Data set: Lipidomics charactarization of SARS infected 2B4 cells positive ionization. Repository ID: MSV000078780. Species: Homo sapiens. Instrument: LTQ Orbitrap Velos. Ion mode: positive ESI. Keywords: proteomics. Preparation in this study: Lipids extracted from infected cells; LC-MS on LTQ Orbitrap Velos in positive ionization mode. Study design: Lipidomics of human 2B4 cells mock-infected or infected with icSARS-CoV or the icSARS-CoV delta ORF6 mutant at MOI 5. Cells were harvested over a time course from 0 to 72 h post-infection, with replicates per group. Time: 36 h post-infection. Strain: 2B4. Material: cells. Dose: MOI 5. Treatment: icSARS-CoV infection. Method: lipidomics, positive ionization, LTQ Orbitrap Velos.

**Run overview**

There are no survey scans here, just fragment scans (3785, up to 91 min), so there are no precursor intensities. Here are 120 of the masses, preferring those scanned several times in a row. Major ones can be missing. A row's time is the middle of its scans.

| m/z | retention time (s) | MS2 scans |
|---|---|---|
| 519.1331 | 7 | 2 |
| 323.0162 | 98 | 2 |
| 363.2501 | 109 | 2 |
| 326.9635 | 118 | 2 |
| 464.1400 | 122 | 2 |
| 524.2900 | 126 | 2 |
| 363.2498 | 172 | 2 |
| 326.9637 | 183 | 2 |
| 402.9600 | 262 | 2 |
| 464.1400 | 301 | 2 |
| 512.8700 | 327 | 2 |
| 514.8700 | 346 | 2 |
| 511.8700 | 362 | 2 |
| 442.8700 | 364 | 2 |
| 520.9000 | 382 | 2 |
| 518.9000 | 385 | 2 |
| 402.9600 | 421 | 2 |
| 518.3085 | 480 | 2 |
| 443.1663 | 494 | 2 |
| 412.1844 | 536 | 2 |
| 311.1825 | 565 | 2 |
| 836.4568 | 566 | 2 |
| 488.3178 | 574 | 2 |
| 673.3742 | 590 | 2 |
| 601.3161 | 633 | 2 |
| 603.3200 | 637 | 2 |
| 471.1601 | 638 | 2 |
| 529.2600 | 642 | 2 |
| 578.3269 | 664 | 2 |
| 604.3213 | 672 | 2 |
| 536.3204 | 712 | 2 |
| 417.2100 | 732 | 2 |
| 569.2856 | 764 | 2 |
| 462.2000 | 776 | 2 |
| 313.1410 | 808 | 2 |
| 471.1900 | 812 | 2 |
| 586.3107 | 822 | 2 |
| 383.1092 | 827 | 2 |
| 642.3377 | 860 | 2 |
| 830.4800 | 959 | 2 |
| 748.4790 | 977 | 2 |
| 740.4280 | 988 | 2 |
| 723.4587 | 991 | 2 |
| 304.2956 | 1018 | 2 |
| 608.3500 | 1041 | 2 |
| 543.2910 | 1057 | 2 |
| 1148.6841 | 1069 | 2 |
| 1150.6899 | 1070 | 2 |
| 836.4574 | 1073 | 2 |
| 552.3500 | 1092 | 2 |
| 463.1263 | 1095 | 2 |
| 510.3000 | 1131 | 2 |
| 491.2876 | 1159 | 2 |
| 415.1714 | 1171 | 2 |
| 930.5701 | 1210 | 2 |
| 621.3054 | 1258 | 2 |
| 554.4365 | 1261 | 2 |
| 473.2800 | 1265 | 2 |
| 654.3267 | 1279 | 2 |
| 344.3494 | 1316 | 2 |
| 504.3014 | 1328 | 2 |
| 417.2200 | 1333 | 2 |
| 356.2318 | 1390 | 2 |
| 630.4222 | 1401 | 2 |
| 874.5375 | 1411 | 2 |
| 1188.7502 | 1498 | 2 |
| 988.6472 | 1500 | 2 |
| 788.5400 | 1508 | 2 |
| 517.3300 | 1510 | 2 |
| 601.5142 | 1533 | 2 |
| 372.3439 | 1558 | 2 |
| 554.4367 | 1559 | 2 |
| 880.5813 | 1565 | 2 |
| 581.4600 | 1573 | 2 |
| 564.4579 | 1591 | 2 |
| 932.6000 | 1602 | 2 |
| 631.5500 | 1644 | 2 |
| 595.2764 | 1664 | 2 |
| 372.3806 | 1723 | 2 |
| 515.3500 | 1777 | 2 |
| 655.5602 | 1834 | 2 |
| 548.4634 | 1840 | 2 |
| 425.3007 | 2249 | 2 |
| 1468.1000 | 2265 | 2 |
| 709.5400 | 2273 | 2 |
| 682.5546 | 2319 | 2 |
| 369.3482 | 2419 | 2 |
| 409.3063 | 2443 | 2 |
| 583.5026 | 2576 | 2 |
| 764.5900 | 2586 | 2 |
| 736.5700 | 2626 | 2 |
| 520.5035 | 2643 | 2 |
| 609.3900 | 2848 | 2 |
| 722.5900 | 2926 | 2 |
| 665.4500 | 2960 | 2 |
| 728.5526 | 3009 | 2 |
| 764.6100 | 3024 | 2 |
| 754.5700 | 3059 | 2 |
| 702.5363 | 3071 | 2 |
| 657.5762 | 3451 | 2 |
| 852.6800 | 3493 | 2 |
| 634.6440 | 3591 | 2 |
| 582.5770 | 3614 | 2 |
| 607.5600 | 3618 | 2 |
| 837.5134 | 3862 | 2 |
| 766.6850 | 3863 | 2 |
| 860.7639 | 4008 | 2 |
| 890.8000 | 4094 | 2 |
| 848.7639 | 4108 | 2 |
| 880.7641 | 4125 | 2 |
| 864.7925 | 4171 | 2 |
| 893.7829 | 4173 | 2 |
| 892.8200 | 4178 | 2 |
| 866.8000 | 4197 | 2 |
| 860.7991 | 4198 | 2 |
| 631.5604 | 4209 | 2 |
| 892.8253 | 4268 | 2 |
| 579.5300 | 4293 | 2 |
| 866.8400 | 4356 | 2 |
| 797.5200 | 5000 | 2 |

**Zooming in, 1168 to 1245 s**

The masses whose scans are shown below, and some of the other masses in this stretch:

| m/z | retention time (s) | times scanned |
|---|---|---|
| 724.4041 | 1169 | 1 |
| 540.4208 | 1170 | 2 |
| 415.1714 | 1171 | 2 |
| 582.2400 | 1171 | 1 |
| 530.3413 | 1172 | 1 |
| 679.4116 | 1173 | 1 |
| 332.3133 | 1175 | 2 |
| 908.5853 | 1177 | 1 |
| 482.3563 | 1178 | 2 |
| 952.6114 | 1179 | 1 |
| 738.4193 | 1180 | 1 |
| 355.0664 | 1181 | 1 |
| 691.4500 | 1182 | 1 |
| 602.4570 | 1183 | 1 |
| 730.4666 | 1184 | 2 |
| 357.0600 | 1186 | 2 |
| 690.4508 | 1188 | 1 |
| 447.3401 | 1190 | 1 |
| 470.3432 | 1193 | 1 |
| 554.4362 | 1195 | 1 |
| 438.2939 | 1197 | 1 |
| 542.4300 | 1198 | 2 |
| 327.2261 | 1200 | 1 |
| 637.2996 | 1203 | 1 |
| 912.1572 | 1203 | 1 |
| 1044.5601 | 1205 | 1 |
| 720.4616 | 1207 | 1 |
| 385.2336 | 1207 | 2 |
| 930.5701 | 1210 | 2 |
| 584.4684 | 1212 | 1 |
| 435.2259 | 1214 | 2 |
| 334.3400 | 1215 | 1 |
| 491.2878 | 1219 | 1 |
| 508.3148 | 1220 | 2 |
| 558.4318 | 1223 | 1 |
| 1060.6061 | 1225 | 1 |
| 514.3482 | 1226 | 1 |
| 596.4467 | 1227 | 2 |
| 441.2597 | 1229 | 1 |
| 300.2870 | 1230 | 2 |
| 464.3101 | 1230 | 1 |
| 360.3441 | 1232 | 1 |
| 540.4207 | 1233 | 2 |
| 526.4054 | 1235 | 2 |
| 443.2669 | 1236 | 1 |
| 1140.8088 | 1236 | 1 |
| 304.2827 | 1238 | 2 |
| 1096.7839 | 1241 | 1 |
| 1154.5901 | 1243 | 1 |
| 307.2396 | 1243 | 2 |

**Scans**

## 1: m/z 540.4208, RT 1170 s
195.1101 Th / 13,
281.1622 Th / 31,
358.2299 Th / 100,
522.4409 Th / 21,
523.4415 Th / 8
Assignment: Best ion formula, uncertain: C31H58NO6+. A better scan would help confirm this. Much of the strong signal is not assigned to this ion.

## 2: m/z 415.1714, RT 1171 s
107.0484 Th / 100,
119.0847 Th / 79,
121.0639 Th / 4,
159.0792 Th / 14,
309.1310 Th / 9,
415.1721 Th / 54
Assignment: Composition C23H27O7+; not identified further. A better scan would help confirm this.
Peak assignments:
- 107.0484: C7H7O+
- 119.0847: C9H11+
- 121.0639: C8H9O+
- 159.0792: C11H11O+
- 309.1310: C16H21O6+
- 415.1721: precursor

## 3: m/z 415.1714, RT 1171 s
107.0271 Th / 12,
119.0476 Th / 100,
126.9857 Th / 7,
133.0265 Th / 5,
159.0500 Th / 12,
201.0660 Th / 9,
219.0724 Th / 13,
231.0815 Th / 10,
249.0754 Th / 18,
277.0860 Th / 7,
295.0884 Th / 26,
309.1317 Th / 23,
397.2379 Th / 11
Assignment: Best ion formula, uncertain: C23H27O7+.
Peak assignments:
- 119.0476: C8H7O+
- 133.0265: C8H5O2+
- 309.1317: C16H21O6+

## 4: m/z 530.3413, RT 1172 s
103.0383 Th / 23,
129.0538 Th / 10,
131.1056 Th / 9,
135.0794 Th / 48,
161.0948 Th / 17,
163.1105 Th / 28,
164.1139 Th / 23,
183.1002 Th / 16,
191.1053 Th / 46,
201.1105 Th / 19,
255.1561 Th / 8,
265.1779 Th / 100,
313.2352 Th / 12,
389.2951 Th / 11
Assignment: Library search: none. No confident formula. Low-mass fragments fit 163.1105 C11H15O+, 135.0794 C9H11O+, 131.1056 C7H15O2+, 129.0538 C6H9O3+, 103.0383 C4H7O3+.

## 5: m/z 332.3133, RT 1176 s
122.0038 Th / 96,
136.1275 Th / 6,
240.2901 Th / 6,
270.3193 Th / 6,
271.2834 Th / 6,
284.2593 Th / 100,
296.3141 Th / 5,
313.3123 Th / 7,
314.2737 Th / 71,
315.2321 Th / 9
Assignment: Best ion formula, uncertain: C19H42NO3+. A better scan would help confirm this.

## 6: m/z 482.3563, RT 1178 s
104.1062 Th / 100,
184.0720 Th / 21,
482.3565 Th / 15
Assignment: Probably LPC O-16:0, C24H52NO6P, as [M+H]+.
Peak assignments:
- 104.1062: C5H14NO+
- 184.0720: C5H15NO4P+
- 482.3565: precursor

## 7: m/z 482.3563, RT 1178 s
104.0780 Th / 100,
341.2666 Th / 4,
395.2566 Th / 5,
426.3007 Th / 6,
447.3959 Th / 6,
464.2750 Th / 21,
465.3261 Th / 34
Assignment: Composition C24H53NO6P+; not identified further. A better scan would help confirm this. Much of the strong signal is not assigned to this ion.

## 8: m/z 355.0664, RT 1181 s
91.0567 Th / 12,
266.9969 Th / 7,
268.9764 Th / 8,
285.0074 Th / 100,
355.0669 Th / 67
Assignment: Reads as siloxane background ion.

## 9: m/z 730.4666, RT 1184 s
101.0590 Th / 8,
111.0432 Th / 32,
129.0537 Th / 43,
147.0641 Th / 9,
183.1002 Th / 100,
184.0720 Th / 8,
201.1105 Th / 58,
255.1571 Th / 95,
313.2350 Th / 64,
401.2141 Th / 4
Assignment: Best ion formula, uncertain: C38H68NO12+.
Peak assignments:
- 101.0590: C5H9O2+
- 111.0432: C6H7O2+
- 129.0537: C6H9O3+
- 147.0641: C6H11O4+
- 183.1002: C10H15O3+
- 201.1105: C10H17O4+
- 255.1571: C14H23O4+
- 313.2350: C18H33O4+
- 401.2141: C20H33O8+

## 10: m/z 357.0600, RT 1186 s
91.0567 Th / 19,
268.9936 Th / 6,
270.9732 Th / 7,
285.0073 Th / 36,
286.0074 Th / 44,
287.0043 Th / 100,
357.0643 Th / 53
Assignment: Reads as inorganic or metal-containing ion. A better scan would help confirm this.

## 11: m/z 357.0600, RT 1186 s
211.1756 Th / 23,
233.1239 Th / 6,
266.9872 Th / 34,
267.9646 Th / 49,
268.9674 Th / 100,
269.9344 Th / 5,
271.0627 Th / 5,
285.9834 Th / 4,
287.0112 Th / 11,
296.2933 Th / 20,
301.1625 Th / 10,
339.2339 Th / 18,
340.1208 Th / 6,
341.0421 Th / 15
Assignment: Reads as inorganic or metal-containing ion. A better scan would help confirm this.

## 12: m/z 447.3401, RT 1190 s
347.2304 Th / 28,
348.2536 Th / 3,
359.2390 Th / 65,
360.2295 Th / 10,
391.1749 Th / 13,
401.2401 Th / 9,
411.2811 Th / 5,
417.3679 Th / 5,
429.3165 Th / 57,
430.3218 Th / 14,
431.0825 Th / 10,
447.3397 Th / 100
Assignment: Best ion formula, uncertain: C26H48NaO4+. A better scan would help confirm this. Much of the strong signal is not assigned to this ion.

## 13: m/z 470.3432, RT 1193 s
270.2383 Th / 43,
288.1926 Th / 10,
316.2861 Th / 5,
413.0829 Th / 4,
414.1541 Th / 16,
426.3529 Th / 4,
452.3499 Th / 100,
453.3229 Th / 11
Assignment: Best ion formula, uncertain: C26H48NO6+.

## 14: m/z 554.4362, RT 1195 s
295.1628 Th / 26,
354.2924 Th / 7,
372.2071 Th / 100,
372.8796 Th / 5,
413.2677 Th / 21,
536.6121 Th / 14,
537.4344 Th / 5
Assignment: Composition C32H60NO6+; not identified further. A better scan would help confirm this. Much of the strong signal is not assigned to this ion.

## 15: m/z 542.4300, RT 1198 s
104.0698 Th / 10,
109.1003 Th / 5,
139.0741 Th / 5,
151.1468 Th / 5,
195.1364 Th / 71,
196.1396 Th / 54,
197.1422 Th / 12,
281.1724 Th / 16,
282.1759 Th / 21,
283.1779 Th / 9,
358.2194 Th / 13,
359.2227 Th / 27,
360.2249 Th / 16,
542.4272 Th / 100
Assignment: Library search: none. No confident formula. Low-mass fragments fit 151.1468 C11H19+, 109.1003 C8H13+, 104.0698 C4H10NO2+.

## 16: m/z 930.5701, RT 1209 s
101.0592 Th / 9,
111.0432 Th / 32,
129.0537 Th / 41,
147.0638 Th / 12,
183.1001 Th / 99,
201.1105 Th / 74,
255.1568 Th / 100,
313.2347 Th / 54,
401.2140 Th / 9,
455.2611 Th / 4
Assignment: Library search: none. No confident formula. Low-mass fragments fit 129.0537 C6H9O3+, 111.0432 C6H7O2+, 101.0592 C5H9O2+.

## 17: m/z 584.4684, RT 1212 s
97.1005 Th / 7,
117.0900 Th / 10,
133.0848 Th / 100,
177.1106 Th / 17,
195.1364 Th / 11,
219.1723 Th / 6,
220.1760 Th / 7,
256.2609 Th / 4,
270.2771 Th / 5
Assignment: Ion C30H66NO9+, likely [M+NH4]+ of C30H62O9; structure open.
Possible structures for C30H62O9 [M+NH4]+ (probability):
- 0.50 CCCCCCCCCCCCCCOCCOCCOCCOCCOCCOCCOCCOCCO
- 0.50 none of these
Peak assignments:
- 97.1005: C7H13+
- 117.0900: C6H13O2+
- 133.0848: C6H13O3+
- 177.1106: C8H17O4+
- 195.1364: C12H19O2+
- 219.1723: C15H23O+
- 256.2609: C16H34NO+
- 270.2771: C17H36NO+

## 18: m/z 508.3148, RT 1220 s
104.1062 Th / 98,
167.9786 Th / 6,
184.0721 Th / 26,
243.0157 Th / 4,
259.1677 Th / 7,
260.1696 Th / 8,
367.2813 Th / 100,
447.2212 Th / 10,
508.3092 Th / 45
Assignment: Best ion formula, uncertain: C28H47NO5P+. Another ion of the same compound would help confirm this.
Peak assignments:
- 184.0721: C5H15NO4P+
- 259.1677: C17H23O2+
- 508.3092: precursor

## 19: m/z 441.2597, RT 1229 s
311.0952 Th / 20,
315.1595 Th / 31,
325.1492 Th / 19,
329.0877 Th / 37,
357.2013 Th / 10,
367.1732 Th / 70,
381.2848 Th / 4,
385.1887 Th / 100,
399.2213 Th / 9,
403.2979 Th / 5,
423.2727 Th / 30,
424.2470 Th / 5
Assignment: Composition C27H37O5+; not identified further. A better scan would help confirm this. Much of the strong signal is not assigned to this ion.

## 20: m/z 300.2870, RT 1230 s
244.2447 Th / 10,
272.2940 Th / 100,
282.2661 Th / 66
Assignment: Composition C18H38NO2+; not identified further.

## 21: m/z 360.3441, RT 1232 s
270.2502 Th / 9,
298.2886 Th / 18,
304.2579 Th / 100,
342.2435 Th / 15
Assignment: Best ion formula, uncertain: C21H46NO3+. A better scan would help confirm this.

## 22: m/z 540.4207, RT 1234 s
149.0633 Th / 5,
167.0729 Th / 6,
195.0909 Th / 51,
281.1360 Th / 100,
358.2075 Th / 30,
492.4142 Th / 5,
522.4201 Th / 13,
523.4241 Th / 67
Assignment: Best ion formula, uncertain: C31H58NO6+. A better scan would help confirm this.

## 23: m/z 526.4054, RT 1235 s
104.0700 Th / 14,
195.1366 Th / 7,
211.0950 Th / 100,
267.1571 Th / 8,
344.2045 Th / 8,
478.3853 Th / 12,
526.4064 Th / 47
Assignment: Best ion formula, uncertain: C30H56NO6+. A better scan would help confirm this.
Peak assignments:
- 104.0700: C4H10NO2+
- 195.1366: C12H19O2+
- 211.0950: C11H15O4+
- 267.1571: C15H23O4+
- 344.2045: C17H30NO6+
- 478.3853: C29H52NO4+ loss of CH4O2
- 526.4064: precursor

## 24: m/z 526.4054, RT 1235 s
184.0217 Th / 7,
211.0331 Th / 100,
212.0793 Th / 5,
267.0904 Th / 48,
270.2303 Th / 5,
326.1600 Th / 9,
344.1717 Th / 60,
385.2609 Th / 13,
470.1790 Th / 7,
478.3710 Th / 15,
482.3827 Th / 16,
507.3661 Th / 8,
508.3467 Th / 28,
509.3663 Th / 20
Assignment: Best ion formula, uncertain: C30H56NO6+. A better scan would help confirm this.

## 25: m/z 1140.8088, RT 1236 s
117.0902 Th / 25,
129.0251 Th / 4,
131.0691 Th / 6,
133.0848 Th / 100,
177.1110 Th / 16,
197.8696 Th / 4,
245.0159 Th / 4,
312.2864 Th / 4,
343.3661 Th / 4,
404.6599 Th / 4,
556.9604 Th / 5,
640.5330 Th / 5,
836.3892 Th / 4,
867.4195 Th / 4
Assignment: Tentatively Polyethylene glycol cetyl ether, CCCCCCCCCCCCCCCCOCCOCCOCCOCCOCCOCCOCCOCCOCCOCCOCCOCCOCCOCCOCCOCCOCCOCCOCCOCCO or a related isomer (C56H114O21, [M+NH4]+).
Peak assignments:
- 117.0902: C6H13O2+
- 131.0691: C6H11O3+
- 133.0848: C6H13O3+
- 177.1110: C8H17O4+
- 312.2864: C19H38NO2+

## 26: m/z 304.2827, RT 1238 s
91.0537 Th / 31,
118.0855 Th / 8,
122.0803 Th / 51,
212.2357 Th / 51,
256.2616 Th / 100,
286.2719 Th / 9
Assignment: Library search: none. Ranked ion formulas (unconfirmed): C17H38NO3+, score 0.82. Top candidate: [M+H]+ of C17H37NO3. Under C17H38NO3+: assigned ions: 286.2719 C17H36NO2+, 256.2616 C16H34NO+, 212.2357 C14H30N+, 122.0803 C4H12NO3+, 118.0855 C5H12NO2+, 91.0537 C7H7+.

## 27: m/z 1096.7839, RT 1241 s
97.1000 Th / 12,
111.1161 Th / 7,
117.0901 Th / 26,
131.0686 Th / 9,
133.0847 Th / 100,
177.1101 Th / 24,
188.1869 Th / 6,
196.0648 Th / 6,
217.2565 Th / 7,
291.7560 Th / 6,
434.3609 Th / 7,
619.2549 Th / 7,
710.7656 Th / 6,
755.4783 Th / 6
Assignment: Ion C54H114NO20+, likely [M+NH4]+ of C54H110O20; structure open.
Possible structures for C54H110O20 [M+NH4]+ (probability):
- 0.45 CCCCCCCCCCCCCCCCOCCOCCOCCOCCOCCOCCOCCOCCOCCOCCOCCOCCOCCOCCOCCOCCOCCOCCOCCO
- 0.55 none of these
Peak assignments:
- 97.1000: C7H13+
- 111.1161: C8H15+
- 117.0901: C6H13O2+
- 131.0686: C6H11O3+
- 133.0847: C6H13O3+
- 177.1101: C8H17O4+
- 434.3609: C27H48NO3+

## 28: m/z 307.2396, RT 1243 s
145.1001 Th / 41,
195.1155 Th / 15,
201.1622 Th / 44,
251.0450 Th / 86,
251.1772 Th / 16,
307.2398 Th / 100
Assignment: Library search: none. No confident formula. Neutral losses: C4H8 to 251.1772. Low-mass fragments fit 145.1001 C11H13+.

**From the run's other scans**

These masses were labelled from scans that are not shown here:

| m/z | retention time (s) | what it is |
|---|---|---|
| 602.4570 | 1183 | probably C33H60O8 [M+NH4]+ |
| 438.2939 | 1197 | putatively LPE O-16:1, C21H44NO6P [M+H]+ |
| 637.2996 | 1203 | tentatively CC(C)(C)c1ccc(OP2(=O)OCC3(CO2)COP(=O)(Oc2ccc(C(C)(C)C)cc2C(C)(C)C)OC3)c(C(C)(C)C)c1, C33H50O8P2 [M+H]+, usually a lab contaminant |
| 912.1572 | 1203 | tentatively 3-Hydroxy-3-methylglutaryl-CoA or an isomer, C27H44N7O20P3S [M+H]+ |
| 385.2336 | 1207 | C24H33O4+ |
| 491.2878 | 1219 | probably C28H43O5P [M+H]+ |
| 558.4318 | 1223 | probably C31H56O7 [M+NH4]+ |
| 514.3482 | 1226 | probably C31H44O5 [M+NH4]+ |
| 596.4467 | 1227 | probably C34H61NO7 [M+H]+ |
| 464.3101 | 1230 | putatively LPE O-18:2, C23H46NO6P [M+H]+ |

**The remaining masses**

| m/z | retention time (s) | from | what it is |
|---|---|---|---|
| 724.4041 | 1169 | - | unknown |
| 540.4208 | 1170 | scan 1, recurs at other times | tentatively C31H58NO6+ (the spectrum may be mixed) (perhaps background, or a peak's tail) |
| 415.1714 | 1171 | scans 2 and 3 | probably C23H27O7+ |
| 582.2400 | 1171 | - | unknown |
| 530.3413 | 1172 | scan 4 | unknown |
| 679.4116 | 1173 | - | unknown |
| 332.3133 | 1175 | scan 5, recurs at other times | tentatively C19H42NO3+ (perhaps background, or a peak's tail) |
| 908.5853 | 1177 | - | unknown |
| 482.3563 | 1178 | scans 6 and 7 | likely LPC O-16:0, C24H52NO6P [M+H]+ |
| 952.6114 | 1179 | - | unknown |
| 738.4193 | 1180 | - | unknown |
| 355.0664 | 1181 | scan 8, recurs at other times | probably a siloxane background ion (perhaps background, or a peak's tail) |
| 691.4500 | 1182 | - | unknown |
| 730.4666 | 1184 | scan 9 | tentatively C38H68NO12+ |
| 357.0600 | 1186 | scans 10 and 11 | probably an inorganic or metal-containing ion |
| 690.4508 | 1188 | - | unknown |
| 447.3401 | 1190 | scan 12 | tentatively C26H48NaO4+ (the spectrum may be mixed) |
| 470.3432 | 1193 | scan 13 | tentatively C26H48NO6+ |
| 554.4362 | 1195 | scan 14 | probably C32H60NO6+ (the spectrum may be mixed) |
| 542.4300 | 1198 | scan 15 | unknown |
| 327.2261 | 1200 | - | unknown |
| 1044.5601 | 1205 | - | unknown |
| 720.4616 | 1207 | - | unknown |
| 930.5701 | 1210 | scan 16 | unknown |
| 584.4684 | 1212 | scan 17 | probably C30H62O9 [M+NH4]+ |
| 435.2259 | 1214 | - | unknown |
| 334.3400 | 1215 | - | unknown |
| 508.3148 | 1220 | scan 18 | tentatively C28H47NO5P+ |
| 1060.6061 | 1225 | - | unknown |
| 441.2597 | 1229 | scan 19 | probably C27H37O5+ (the spectrum may be mixed) |
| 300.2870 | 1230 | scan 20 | probably C18H38NO2+ |
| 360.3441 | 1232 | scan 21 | tentatively C21H46NO3+ |
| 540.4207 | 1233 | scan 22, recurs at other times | tentatively C31H58NO6+ (perhaps background, or a peak's tail) |
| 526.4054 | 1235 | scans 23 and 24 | tentatively C30H56NO6+ |
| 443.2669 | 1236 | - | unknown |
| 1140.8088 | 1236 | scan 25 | tentatively Polyethylene glycol cetyl ether or an isomer, C56H114O21 [M+NH4]+, usually a lab contaminant |
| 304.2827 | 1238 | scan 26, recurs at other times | unknown (perhaps background, or a peak's tail) |
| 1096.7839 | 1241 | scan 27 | probably C54H110O20 [M+NH4]+ |
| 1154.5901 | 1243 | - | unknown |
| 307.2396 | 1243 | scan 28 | unknown |